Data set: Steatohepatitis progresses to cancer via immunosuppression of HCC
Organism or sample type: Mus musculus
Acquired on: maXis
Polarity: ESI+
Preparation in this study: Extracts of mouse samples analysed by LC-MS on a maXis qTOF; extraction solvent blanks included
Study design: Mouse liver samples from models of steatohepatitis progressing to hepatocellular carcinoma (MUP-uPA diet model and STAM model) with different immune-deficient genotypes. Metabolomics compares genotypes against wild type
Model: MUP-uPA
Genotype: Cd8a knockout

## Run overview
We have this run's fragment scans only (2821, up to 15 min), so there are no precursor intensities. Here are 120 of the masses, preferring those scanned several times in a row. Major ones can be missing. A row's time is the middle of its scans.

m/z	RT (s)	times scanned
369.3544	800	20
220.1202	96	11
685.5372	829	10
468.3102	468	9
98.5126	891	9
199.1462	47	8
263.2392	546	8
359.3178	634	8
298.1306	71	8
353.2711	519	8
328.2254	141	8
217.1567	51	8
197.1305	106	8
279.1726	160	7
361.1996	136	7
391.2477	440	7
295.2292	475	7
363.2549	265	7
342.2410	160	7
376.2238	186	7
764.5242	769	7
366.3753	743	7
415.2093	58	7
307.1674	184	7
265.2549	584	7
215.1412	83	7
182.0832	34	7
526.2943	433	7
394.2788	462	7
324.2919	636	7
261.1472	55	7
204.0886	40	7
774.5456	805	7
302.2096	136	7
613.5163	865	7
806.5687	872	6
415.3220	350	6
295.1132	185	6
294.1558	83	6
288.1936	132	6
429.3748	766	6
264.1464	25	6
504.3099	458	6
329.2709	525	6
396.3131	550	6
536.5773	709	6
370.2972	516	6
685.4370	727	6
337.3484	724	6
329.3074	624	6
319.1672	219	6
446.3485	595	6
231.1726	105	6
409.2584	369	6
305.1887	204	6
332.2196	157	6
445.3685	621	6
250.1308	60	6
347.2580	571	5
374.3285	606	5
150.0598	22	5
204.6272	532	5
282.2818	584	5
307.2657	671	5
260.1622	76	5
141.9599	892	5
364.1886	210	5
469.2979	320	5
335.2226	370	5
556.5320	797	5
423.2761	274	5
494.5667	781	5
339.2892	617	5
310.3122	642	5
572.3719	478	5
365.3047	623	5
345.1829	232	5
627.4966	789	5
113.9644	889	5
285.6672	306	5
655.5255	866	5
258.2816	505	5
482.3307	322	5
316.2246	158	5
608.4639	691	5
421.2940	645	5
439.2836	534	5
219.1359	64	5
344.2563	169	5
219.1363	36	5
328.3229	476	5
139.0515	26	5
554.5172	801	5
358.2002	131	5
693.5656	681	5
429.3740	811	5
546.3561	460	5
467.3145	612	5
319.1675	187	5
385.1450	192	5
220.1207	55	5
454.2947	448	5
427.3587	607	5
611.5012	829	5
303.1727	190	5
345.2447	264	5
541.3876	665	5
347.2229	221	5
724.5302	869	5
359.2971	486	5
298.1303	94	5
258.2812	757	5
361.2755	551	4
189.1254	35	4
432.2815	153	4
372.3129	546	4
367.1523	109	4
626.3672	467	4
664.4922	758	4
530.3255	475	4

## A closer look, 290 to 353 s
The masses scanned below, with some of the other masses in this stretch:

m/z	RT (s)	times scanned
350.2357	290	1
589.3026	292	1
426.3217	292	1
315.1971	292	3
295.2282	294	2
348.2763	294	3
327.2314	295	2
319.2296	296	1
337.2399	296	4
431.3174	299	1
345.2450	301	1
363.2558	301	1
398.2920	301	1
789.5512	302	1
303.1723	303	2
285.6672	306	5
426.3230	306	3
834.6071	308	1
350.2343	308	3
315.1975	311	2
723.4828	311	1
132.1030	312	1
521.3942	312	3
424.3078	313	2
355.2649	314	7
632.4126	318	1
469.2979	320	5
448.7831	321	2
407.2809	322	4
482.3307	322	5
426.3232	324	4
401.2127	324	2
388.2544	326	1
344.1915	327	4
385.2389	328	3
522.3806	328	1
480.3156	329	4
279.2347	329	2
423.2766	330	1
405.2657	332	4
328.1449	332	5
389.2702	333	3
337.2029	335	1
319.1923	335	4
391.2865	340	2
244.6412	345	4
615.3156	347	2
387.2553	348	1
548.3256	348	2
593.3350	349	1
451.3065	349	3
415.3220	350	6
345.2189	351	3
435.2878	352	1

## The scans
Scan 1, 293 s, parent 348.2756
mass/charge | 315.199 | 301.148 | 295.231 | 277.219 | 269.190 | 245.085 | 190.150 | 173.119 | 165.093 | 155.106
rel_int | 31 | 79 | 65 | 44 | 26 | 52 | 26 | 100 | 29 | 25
Tentative composition C18H38NO5+.
Peak formulas, by exact mass: m/z 295.231 C18H31O3+; m/z 277.219 C18H29O2+; m/z 173.119 C9H17O3+; m/z 165.093 C10H13O2+; m/z 155.106 C9H15O2+

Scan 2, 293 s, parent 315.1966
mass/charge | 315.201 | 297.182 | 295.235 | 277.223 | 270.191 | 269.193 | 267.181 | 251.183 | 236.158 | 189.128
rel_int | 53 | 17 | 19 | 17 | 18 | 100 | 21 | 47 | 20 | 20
C20H27O3+; most likely C20H26O3 as [M+H]+. No structure assigned.
Peak formulas, by exact mass: m/z 315.201 C20H27O3+ precursor; m/z 269.193 C19H25O+; m/z 251.183 C19H23+; m/z 189.128 C13H17O+

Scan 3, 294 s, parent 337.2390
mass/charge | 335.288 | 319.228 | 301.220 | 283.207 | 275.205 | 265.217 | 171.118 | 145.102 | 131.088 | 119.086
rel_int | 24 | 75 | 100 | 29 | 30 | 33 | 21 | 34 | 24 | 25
The ion is C20H33O4+.
Peak formulas, by exact mass: m/z 319.228 C20H31O3+; m/z 301.220 C20H29O2+; m/z 283.207 C20H27O+; m/z 275.205 C18H27O2+; m/z 265.217 C17H29O2+; m/z 171.118 C13H15+; m/z 145.102 C11H13+; m/z 131.088 C10H11+; m/z 119.086 C9H11+

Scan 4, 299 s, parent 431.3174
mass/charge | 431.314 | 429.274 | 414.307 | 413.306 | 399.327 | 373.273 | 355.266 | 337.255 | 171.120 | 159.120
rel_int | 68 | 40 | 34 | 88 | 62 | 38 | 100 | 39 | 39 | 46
The ion is C27H43O4+.
Peak formulas, by exact mass: m/z 431.314 C27H43O4+ precursor; m/z 413.306 C27H41O3+; m/z 373.273 C24H37O3+; m/z 355.266 C24H35O2+; m/z 337.255 C24H33O+; m/z 159.120 C12H15+

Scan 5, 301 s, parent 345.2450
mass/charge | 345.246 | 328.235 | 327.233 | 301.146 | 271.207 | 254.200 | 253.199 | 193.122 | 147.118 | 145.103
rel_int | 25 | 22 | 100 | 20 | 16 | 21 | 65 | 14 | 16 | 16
Tentative composition C22H33O3+.
Peak formulas, by exact mass: m/z 345.246 C22H33O3+ precursor; m/z 327.233 C22H31O2+; m/z 271.207 C19H27O+; m/z 253.199 C19H25+; m/z 193.122 C12H17O2+; m/z 147.118 C11H15+; m/z 145.103 C11H13+

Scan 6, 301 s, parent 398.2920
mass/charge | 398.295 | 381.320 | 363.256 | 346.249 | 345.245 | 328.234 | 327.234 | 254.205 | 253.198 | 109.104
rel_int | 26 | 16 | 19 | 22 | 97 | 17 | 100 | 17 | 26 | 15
The ion is C22H40NO5+.
Peak formulas, by exact mass: m/z 398.295 C22H40NO5+ precursor; m/z 363.256 C22H35O4+; m/z 345.245 C22H33O3+; m/z 327.234 C22H31O2+; m/z 253.198 C19H25+; m/z 109.104 C8H13+

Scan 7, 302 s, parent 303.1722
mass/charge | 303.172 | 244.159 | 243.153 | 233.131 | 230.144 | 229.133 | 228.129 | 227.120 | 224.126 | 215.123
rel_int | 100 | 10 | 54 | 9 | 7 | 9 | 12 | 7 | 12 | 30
C17H23N2O3+; most likely C17H22N2O3 as [M+H]+. No structure assigned.
Structure candidates for C17H22N2O3 [M+H]+, most likely first: CCC1=C(C)C(=O)NC1=Cc1[nH]c(C)c(CCC(=O)O)c1C, p=15%; CCC1=C(CC)C(=Cc2[nH]cc(CCC(=O)O)c2C)NC1=O, p=5%; CCC1=C(C)C(=O)NC1=Cc1cc(C)c(CCCC(=O)O)[nH]1, p=3%; not listed, p=77%
Peak formulas, by exact mass: m/z 303.172 C17H23N2O3+ precursor; m/z 243.153 C15H19N2O+; m/z 233.131 C13H17N2O2+; m/z 229.133 C14H17N2O+; m/z 227.120 C14H15N2O+

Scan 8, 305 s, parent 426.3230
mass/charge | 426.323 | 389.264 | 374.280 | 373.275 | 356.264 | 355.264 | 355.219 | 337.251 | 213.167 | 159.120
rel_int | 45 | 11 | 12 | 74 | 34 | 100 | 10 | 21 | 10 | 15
The ion is C24H44NO5+.
Peak formulas, by exact mass: m/z 426.323 C24H44NO5+ precursor; m/z 373.275 C24H37O3+; m/z 355.264 C24H35O2+; m/z 337.251 C24H33O+; m/z 213.167 C16H21+; m/z 159.120 C12H15+

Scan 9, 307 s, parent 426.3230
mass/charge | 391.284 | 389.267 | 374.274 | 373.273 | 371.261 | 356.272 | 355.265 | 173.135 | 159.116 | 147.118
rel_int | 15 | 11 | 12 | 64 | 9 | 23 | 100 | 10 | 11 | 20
[M+NH4]+ of C24H40O5. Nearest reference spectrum cholic acid, C1CC2C3C(O)CC4CC(O)CCC4(C)C3CC(O)C2(C)C1C(C)CCC(=O)O; the fit is partial, so an isomer is as likely.
Peak formulas, by exact mass: m/z 391.284 C24H39O4+; m/z 373.273 C24H37O3+; m/z 355.265 C24H35O2+; m/z 173.135 C13H17+; m/z 147.118 C11H15+

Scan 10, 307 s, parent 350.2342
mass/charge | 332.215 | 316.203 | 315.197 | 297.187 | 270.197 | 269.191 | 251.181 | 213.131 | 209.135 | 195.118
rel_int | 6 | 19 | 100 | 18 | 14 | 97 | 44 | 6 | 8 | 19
[M+NH4]+ of C20H28O4; a weak lead is CC(C)(O)c1ccc2c(c1)C(O)CC1C(C)(C(=O)O)CCCC21C or something close to it.
Structure candidates for C20H28O4 [M+NH4]+, most likely first: CC(C)(O)c1ccc2c(c1)C(O)CC1C(C)(C(=O)O)CCCC21C, p=27%; CC(CO)c1ccc2c(c1)C(O)CC1C(C)(C(=O)O)CCCC21C, p=12%; 1beta,7beta-Dihydroxydehydroabietic acid, CC(C)c1ccc2c(c1)C(O)CC1C(C)(C(=O)O)CCC(O)C21C, p=5%; CC(C)(O)c1ccc2c(c1)CCC1C(C)(C(=O)O)CCC(O)C21C, p=3%; CC(O)(CO)c1ccc2c(c1)CCC1C(C)(C(=O)O)CCCC21C, p=3%; not listed, p=50%
Peak formulas, by exact mass: m/z 315.197 C20H27O3+; m/z 297.187 C20H25O2+; m/z 269.191 C19H25O+; m/z 251.181 C19H23+

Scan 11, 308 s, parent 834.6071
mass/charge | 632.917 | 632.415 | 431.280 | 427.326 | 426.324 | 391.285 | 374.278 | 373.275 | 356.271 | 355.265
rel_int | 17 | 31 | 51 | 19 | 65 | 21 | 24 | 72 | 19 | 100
Comes out with scan 9, and together they fit one molecule, C24H40O5, as [M+NH4]+ there and [2M+NH4]+ here. The ion is then C48H84NO10+.
Peak formulas, by exact mass: m/z 632.415 C36H58NO8+; m/z 426.324 C24H44NO5+; m/z 391.285 C24H39O4+; m/z 373.275 C24H37O3+; m/z 355.265 C24H35O2+

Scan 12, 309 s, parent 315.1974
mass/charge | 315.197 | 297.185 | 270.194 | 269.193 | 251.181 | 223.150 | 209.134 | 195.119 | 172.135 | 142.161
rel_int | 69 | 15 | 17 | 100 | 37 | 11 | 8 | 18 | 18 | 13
Elutes with scan 10, and the two masses fit one molecule, C20H28O4, as [M+NH4]+ there and [M+H-H2O]+ here. So this ion is probably C20H27O3+.
Peak formulas, by exact mass: m/z 315.197 C20H27O3+ precursor; m/z 297.185 C20H25O2+; m/z 269.193 C19H25O+; m/z 251.181 C19H23+; m/z 223.150 C17H19+; m/z 209.134 C16H17+; m/z 195.119 C15H15+

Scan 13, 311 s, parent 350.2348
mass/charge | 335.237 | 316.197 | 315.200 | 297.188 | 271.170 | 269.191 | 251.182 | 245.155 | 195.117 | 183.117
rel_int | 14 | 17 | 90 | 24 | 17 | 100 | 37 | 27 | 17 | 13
C20H32NO4+; most likely C20H28O4 as [M+NH4]+. No structure assigned.
Structure candidates for C20H28O4 [M+NH4]+, most likely first: CC(C)(O)c1ccc2c(c1)C(O)CC1C(C)(C(=O)O)CCCC21C, p=19%; 1beta,7beta-Dihydroxydehydroabietic acid, CC(C)c1ccc2c(c1)C(O)CC1C(C)(C(=O)O)CCC(O)C21C, p=5%; CC(C)(O)c1ccc2c(c1)CCC1C(C)(C(=O)O)CCC(O)C21C, p=4%; not listed, p=72%
Peak formulas, by exact mass: m/z 315.200 C20H27O3+; m/z 297.188 C20H25O2+; m/z 271.170 C18H23O2+; m/z 269.191 C19H25O+; m/z 251.182 C19H23+; m/z 245.155 C16H21O2+; m/z 183.117 C14H15+

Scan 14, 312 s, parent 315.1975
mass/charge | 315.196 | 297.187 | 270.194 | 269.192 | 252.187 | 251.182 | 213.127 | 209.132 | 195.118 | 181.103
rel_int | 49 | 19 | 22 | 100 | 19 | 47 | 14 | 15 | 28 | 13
Appears at about the same time as scan 10, and together they fit one molecule, C20H28O4, as [M+NH4]+ there and [M+H-H2O]+ here. So this ion is probably C20H27O3+.
Peak formulas, by exact mass: m/z 315.196 C20H27O3+ precursor; m/z 297.187 C20H25O2+; m/z 269.192 C19H25O+; m/z 251.182 C19H23+; m/z 213.127 C15H17O+; m/z 209.132 C16H17+; m/z 195.118 C15H15+; m/z 181.103 C14H13+

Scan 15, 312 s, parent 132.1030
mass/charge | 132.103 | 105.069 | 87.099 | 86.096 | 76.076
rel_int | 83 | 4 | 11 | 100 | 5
C6H14NO2+; most likely C6H13NO2 as [M+H]+. No structure assigned.
Structure candidates for C6H13NO2 [M+H]+, most likely first: Leucine, CC(C)CC(N)C(=O)O, p=30%; not listed, p=70%
Peak formulas, by exact mass: m/z 132.103 C6H14NO2+ precursor; m/z 86.096 C5H12N+; m/z 76.076 C3H10NO+

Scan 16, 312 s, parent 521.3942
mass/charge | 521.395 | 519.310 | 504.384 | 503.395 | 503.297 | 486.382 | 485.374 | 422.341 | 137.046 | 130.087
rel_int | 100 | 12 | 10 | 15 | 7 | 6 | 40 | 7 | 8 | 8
Tentative composition C30H53N2O5+.
Peak formulas, by exact mass: m/z 521.395 C30H53N2O5+ precursor; m/z 485.374 C30H49N2O3+; m/z 137.046 C4H9O5+; m/z 130.087 C6H12NO2+

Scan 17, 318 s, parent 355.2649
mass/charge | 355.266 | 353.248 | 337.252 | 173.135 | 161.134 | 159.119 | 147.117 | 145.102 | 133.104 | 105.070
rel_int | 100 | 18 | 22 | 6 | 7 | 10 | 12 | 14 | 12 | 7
The ion is C24H35O2+. May be an in-source fragment.
Peak formulas, by exact mass: m/z 355.266 C24H35O2+ precursor; m/z 337.252 C24H33O+; m/z 173.135 C13H17+; m/z 161.134 C12H17+; m/z 159.119 C12H15+; m/z 147.117 C11H15+; m/z 145.102 C11H13+; m/z 133.104 C10H13+; m/z 105.070 C8H9+

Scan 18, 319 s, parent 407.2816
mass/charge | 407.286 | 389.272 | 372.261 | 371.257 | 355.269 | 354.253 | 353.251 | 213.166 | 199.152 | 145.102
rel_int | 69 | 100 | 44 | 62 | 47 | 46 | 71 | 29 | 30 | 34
C24H39O5+; most likely C24H38O5 as [M+H]+. No structure assigned.
Structure candidates for C24H38O5 [M+H]+, most likely first: 3-Dehydrocholic acid, CC(CCC(=O)O)C1CCC2C3C(O)CC4CC(=O)CCC4(C)C3CC(O)C12C, p=20%; 3alpha,12beta-Dihydroxy-11-oxo-5beta-cholan-24-oic Acid, CC(CCC(=O)O)C1CCC2C3CCC4CC(O)CCC4(C)C3C(=O)C(O)C12C, p=5%; 2beta,3beta-Dihydroxy-6-oxo-5alpha-cholan-24-oic Acid, CC(CCC(=O)O)C1CCC2C3CC(=O)C4CC(O)C(O)CC4(C)C3CCC12C, p=4%; CC(CCC(=O)O)C1CCC2C3C(=O)C(O)C4CC(O)CCC4(C)C3CCC12C, p=4%; CC(CCC(=O)O)C1CCC2C(CC=O)C(C3(C)CCC(O)CC3=O)CCC12C, p=4%; not listed, p=63%
Peak formulas, by exact mass: m/z 407.286 C24H39O5+ precursor; m/z 389.272 C24H37O4+; m/z 371.257 C24H35O3+; m/z 353.251 C24H33O2+; m/z 213.166 C16H21+; m/z 145.102 C11H13+

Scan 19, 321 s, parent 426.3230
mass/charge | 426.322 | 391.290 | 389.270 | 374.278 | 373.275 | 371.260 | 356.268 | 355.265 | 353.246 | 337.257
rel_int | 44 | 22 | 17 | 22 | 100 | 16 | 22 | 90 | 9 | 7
[M+NH4]+ of C24H40O5. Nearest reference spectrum cholic acid, CC(CCC(=O)O)C1CCC2C3C(O)CC4CC(O)CCC4(C)C3CC(O)C12C; the fit is partial, so an isomer is as likely.
Peak formulas, by exact mass: m/z 426.322 C24H44NO5+ precursor; m/z 391.290 C24H39O4+; m/z 373.275 C24H37O3+; m/z 355.265 C24H35O2+; m/z 337.257 C24H33O+

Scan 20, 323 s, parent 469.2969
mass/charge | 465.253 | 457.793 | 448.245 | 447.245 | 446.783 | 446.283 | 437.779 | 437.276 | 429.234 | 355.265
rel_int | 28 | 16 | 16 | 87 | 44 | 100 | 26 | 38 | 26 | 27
Tentative composition C29H41O5+. May be an in-source fragment. Much of the strong signal is not assigned to this ion.

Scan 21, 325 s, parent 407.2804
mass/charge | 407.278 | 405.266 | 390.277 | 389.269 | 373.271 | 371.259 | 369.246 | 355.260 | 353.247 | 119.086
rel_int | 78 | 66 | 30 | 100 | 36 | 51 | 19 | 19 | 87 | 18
The ion is C24H39O5+. May be an in-source fragment.
Peak formulas, by exact mass: m/z 407.278 C24H39O5+ precursor; m/z 389.269 C24H37O4+; m/z 371.259 C24H35O3+; m/z 353.247 C24H33O2+; m/z 119.086 C9H11+

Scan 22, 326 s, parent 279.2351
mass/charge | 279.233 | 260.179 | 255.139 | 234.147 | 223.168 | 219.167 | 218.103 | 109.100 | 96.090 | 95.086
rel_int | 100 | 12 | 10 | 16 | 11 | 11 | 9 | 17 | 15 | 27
Tentative composition C18H31O2+.

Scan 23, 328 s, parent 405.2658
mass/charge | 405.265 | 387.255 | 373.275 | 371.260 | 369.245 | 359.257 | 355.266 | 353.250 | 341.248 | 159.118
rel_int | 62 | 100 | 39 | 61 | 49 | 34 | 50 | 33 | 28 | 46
The ion is C24H37O5+.
Peak formulas, by exact mass: m/z 405.265 C24H37O5+ precursor; m/z 387.255 C24H35O4+; m/z 369.245 C24H33O3+; m/z 359.257 C23H35O3+; m/z 341.248 C23H33O2+; m/z 159.118 C12H15+

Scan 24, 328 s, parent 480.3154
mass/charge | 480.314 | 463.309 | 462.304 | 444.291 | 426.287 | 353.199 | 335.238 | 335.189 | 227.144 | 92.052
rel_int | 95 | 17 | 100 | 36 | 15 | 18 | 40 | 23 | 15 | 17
[M+H]+ of C27H45NO4S; a weak lead is CSCCNC(=O)CCC(C)C1CCC2C3C(=O)CC4CC(O)CCC4(C)C3CC(O)C12C or something close to it. Class: Steroids and steroid derivatives.
Structure candidates for C27H45NO4S [M+H]+, most likely first: CSCCNC(=O)CCC(C)C1CCC2C3C(=O)CC4CC(O)CCC4(C)C3CC(O)C12C, p=42%; not listed, p=58%
Peak formulas, by exact mass: m/z 480.314 C27H46NO4S+ precursor; m/z 462.304 C27H44NO3S+; m/z 444.291 C27H42NO2S+; m/z 426.287 C27H40NOS+; m/z 335.238 C24H31O+; m/z 227.144 C16H19O+

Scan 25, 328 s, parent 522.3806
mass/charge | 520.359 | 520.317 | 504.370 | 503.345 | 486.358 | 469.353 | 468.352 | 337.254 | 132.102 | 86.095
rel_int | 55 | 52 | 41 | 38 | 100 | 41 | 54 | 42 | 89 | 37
Neutral losses: H2O to 504.370, 2 H2O to 486.358, 3 H2O to 468.352. By mass alone: 86.095 C5H12N+. Commonly read as 86.095 (leucine or isoleucine immonium), though other structures fit.

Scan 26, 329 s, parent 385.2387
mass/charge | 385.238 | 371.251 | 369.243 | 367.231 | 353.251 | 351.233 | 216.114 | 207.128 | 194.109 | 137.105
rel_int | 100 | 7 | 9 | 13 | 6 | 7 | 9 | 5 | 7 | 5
Tentative composition C24H33O4+.

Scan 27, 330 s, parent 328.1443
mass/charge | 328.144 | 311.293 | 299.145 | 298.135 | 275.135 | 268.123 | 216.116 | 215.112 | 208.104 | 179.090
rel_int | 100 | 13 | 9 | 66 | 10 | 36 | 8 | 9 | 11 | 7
Neutral losses: CH2O to 298.135, C2H4O2 to 268.123.

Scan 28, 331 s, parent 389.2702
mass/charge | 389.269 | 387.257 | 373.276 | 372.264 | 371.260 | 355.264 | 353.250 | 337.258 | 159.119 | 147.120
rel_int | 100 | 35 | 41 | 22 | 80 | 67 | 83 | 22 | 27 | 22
The ion is C24H37O4+.
Peak formulas, by exact mass: m/z 389.269 C24H37O4+ precursor; m/z 371.260 C24H35O3+; m/z 353.250 C24H33O2+; m/z 159.119 C12H15+

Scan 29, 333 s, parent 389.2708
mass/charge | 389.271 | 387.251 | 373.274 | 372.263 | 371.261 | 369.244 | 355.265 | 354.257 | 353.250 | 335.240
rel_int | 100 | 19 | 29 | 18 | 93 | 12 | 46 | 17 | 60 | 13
The ion is C24H37O4+. Class: Steroids and steroid derivatives.
Peak formulas, by exact mass: m/z 389.271 C24H37O4+ precursor; m/z 371.261 C24H35O3+; m/z 353.250 C24H33O2+; m/z 335.240 C24H31O+

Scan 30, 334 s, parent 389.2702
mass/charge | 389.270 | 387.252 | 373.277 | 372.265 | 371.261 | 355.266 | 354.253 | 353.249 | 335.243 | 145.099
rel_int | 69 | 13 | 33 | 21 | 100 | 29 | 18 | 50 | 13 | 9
The ion is C24H37O4+. Class: Steroids and steroid derivatives.
Peak formulas, by exact mass: m/z 389.270 C24H37O4+ precursor; m/z 371.261 C24H35O3+; m/z 353.249 C24H33O2+; m/z 335.243 C24H31O+

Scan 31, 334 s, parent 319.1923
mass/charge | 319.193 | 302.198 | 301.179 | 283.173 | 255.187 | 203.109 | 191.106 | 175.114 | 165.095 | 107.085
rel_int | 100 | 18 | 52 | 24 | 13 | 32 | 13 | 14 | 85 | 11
The ion is C19H27O4+.

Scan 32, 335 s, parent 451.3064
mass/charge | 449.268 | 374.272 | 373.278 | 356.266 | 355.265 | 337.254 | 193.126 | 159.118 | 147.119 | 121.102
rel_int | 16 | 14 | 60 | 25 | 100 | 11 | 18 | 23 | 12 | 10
Tentative composition C26H43O6+.
Peak formulas, by exact mass: m/z 373.278 C24H37O3+; m/z 355.265 C24H35O2+; m/z 337.254 C24H33O+; m/z 159.118 C12H15+; m/z 147.119 C11H15+; m/z 121.102 C9H13+

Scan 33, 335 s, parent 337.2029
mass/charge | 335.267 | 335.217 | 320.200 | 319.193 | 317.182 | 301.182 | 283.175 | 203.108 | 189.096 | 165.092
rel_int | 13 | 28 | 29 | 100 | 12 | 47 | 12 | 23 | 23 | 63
The ion is C19H29O5+.
Peak formulas, by exact mass: m/z 319.193 C19H27O4+; m/z 301.182 C19H25O3+; m/z 203.108 C13H15O2+; m/z 165.092 C10H13O2+

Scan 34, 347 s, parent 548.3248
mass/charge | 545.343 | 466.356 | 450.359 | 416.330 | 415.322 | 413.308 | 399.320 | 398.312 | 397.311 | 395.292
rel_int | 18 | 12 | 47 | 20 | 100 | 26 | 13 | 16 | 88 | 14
Tentative composition C27H50NO8S+. A better scan would help confirm this.
Peak formulas, by exact mass: m/z 466.356 C27H48NO5+; m/z 450.359 C27H48NO4+; m/z 415.322 C24H47O3S+; m/z 413.308 C24H45O3S+

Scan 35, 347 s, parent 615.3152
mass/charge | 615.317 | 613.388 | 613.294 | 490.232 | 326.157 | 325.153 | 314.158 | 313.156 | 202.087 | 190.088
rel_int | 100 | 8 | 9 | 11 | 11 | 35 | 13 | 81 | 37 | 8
C33H44N4NaO6+; most likely C33H44N4O6 as [M+Na]+. No structure assigned.
Structure candidates for C33H44N4O6 [M+Na]+, most likely first: CCC1=C(C)C(Cc2[nH]c(Cc3[nH]c(CC4NC(=O)C(CC)=C4C)c(C)c3CCC(=O)O)c(CCC(=O)O)c2C)NC1=O, p=27%; Urobilinogen, CCC1=C(C)C(Cc2[nH]c(Cc3[nH]c(CC4NC(=O)C(C)=C4CC)c(C)c3CCC(=O)O)c(CCC(=O)O)c2C)NC1=O, p=26%; not listed, p=47%
Peak formulas, by exact mass: m/z 615.317 C33H44N4NaO6+ precursor; m/z 190.088 C11H12NO2+

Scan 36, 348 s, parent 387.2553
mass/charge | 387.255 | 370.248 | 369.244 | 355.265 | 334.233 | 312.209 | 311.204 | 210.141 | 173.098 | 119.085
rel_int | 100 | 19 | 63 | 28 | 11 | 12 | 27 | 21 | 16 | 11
The ion is C24H35O4+.
Peak formulas, by exact mass: m/z 387.255 C24H35O4+ precursor; m/z 369.244 C24H33O3+; m/z 311.204 C21H27O2+; m/z 173.098 C12H13O+; m/z 119.085 C9H11+

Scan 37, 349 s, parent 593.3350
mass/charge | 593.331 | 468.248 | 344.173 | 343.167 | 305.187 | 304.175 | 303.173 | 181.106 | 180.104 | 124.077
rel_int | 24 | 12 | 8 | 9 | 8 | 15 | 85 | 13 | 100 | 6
Elutes with scan 35, and the two masses fit one molecule, C33H44N4O6, as [M+Na]+ there and [M+H]+ here. Tentatively Urobilinogen, CCC1=C(C)C(Cc2[nH]c(Cc3[nH]c(CC4NC(=O)C(C)=C4CC)c(C)c3CCC(=O)O)c(CCC(=O)O)c2C)NC1=O (C33H44N4O6, [M+H]+).
Structure candidates for C33H44N4O6 [M+H]+, most likely first: Urobilinogen, CCC1=C(C)C(Cc2[nH]c(Cc3[nH]c(CC4NC(=O)C(C)=C4CC)c(C)c3CCC(=O)O)c(CCC(=O)O)c2C)NC1=O, p=65%; CCC1=C(C)C(Cc2[nH]c(Cc3[nH]c(CC4NC(=O)C(CC)=C4C)c(C)c3CCC(=O)O)c(CCC(=O)O)c2C)NC1=O, p=6%; not listed, p=29%
Peak formulas, by exact mass: m/z 593.331 C33H45N4O6+ precursor; m/z 468.248 C26H34N3O5+; m/z 303.173 C17H23N2O3+; m/z 180.104 C10H14NO2+; m/z 124.077 C7H10NO+

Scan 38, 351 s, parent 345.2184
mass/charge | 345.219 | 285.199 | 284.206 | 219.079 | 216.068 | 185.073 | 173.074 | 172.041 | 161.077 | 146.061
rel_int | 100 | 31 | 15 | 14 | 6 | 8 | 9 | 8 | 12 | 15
C20H29N2O3+; most likely C20H28N2O3 as [M+H]+. No structure assigned. A better scan would help confirm this.
Peak formulas, by exact mass: m/z 345.219 C20H29N2O3+ precursor; m/z 285.199 C18H25N2O+; m/z 219.079 C11H11N2O3+; m/z 216.068 C12H10NO3+; m/z 185.073 C11H9N2O+; m/z 173.074 C10H9N2O+; m/z 172.041 C10H6NO2+; m/z 146.061 C9H8NO+

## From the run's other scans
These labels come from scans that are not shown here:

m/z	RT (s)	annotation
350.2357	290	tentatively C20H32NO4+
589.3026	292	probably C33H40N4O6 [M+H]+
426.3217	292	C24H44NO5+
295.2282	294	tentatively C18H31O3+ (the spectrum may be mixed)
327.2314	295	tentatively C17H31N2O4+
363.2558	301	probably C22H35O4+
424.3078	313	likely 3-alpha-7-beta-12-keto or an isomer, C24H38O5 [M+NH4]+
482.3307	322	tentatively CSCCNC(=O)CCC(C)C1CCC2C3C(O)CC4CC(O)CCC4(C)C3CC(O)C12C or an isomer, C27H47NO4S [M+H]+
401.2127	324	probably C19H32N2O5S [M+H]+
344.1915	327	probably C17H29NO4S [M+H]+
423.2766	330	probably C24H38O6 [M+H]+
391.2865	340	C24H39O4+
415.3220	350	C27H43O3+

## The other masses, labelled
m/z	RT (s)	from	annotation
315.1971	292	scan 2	probably C20H26O3 [M+H]+
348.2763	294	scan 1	tentatively C18H38NO5+
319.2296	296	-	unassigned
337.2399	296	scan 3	C20H33O4+
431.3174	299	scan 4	C27H43O4+
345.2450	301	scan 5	tentatively C22H33O3+
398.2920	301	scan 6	C22H40NO5+
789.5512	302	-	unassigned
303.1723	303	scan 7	probably C17H22N2O3 [M+H]+
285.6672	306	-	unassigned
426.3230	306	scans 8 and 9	tentatively cholic acid or an isomer, C24H40O5 [M+NH4]+
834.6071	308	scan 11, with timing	probably [2M+NH4]+ of the molecule that gives 426.3230 (tentatively cholic acid or an isomer)
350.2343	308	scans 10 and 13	tentatively CC(C)(O)c1ccc2c(c1)C(O)CC1C(C)(C(=O)O)CCCC21C or an isomer, C20H28O4 [M+NH4]+
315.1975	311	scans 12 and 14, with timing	probably [M+H-H2O]+ of the molecule that gives 350.2343 (C20H28O4)
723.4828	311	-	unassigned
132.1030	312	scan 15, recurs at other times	probably C6H13NO2 [M+H]+ (perhaps background, or a peak's tail)
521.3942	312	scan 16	tentatively C30H53N2O5+
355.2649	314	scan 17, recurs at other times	C24H35O2+ (perhaps background, or a peak's tail)
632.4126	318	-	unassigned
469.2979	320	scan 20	tentatively C29H41O5+ (the spectrum may be mixed)
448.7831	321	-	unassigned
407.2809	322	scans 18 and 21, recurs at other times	probably C24H38O5 [M+H]+ (perhaps background, or a peak's tail)
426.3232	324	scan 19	tentatively cholic acid or an isomer, C24H40O5 [M+NH4]+
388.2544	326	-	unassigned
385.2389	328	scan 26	tentatively C24H33O4+
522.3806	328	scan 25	unassigned
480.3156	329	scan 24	tentatively CSCCNC(=O)CCC(C)C1CCC2C3C(=O)CC4CC(O)CCC4(C)C3CC(O)C12C or an isomer, C27H45NO4S [M+H]+
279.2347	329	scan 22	tentatively C18H31O2+
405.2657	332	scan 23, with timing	probably [M+H-H2O]+ of the molecule that gives 423.2766 (C24H38O6)
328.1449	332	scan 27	unassigned
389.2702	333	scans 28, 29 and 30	C24H37O4+
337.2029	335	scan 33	C19H29O5+
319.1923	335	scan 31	probably C19H27O4+
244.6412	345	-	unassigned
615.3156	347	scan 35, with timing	probably [M+Na]+ of the molecule that gives 593.3350 (tentatively Urobilinogen)
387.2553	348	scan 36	C24H35O4+
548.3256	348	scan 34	tentatively C27H50NO8S+
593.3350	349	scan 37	tentatively Urobilinogen, C33H44N4O6 [M+H]+
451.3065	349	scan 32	tentatively C26H43O6+
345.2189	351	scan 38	probably C20H28N2O3 [M+H]+
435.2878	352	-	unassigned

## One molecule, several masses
- At 306 s, 2 masses probably come from one molecule, tentatively cholic acid or an isomer (C24H40O5): 426.3230 [M+NH4]+ and 834.6071 [2M+NH4]+.
- At 308 s, 2 masses probably come from one molecule, tentatively CC(C)(O)c1ccc2c(c1)C(O)CC1C(C)(C(=O)O)CCCC21C or an isomer (C20H28O4): 350.2343 [M+NH4]+ and 315.1975 [M+H-H2O]+.
- At 330 s, 2 masses probably come from one molecule, C24H38O6: 423.2766 [M+H]+ and 405.2657 [M+H-H2O]+.
- At 349 s, 2 masses probably come from one molecule, tentatively Urobilinogen (C33H44N4O6): 593.3350 [M+H]+ and 615.3156 [M+Na]+.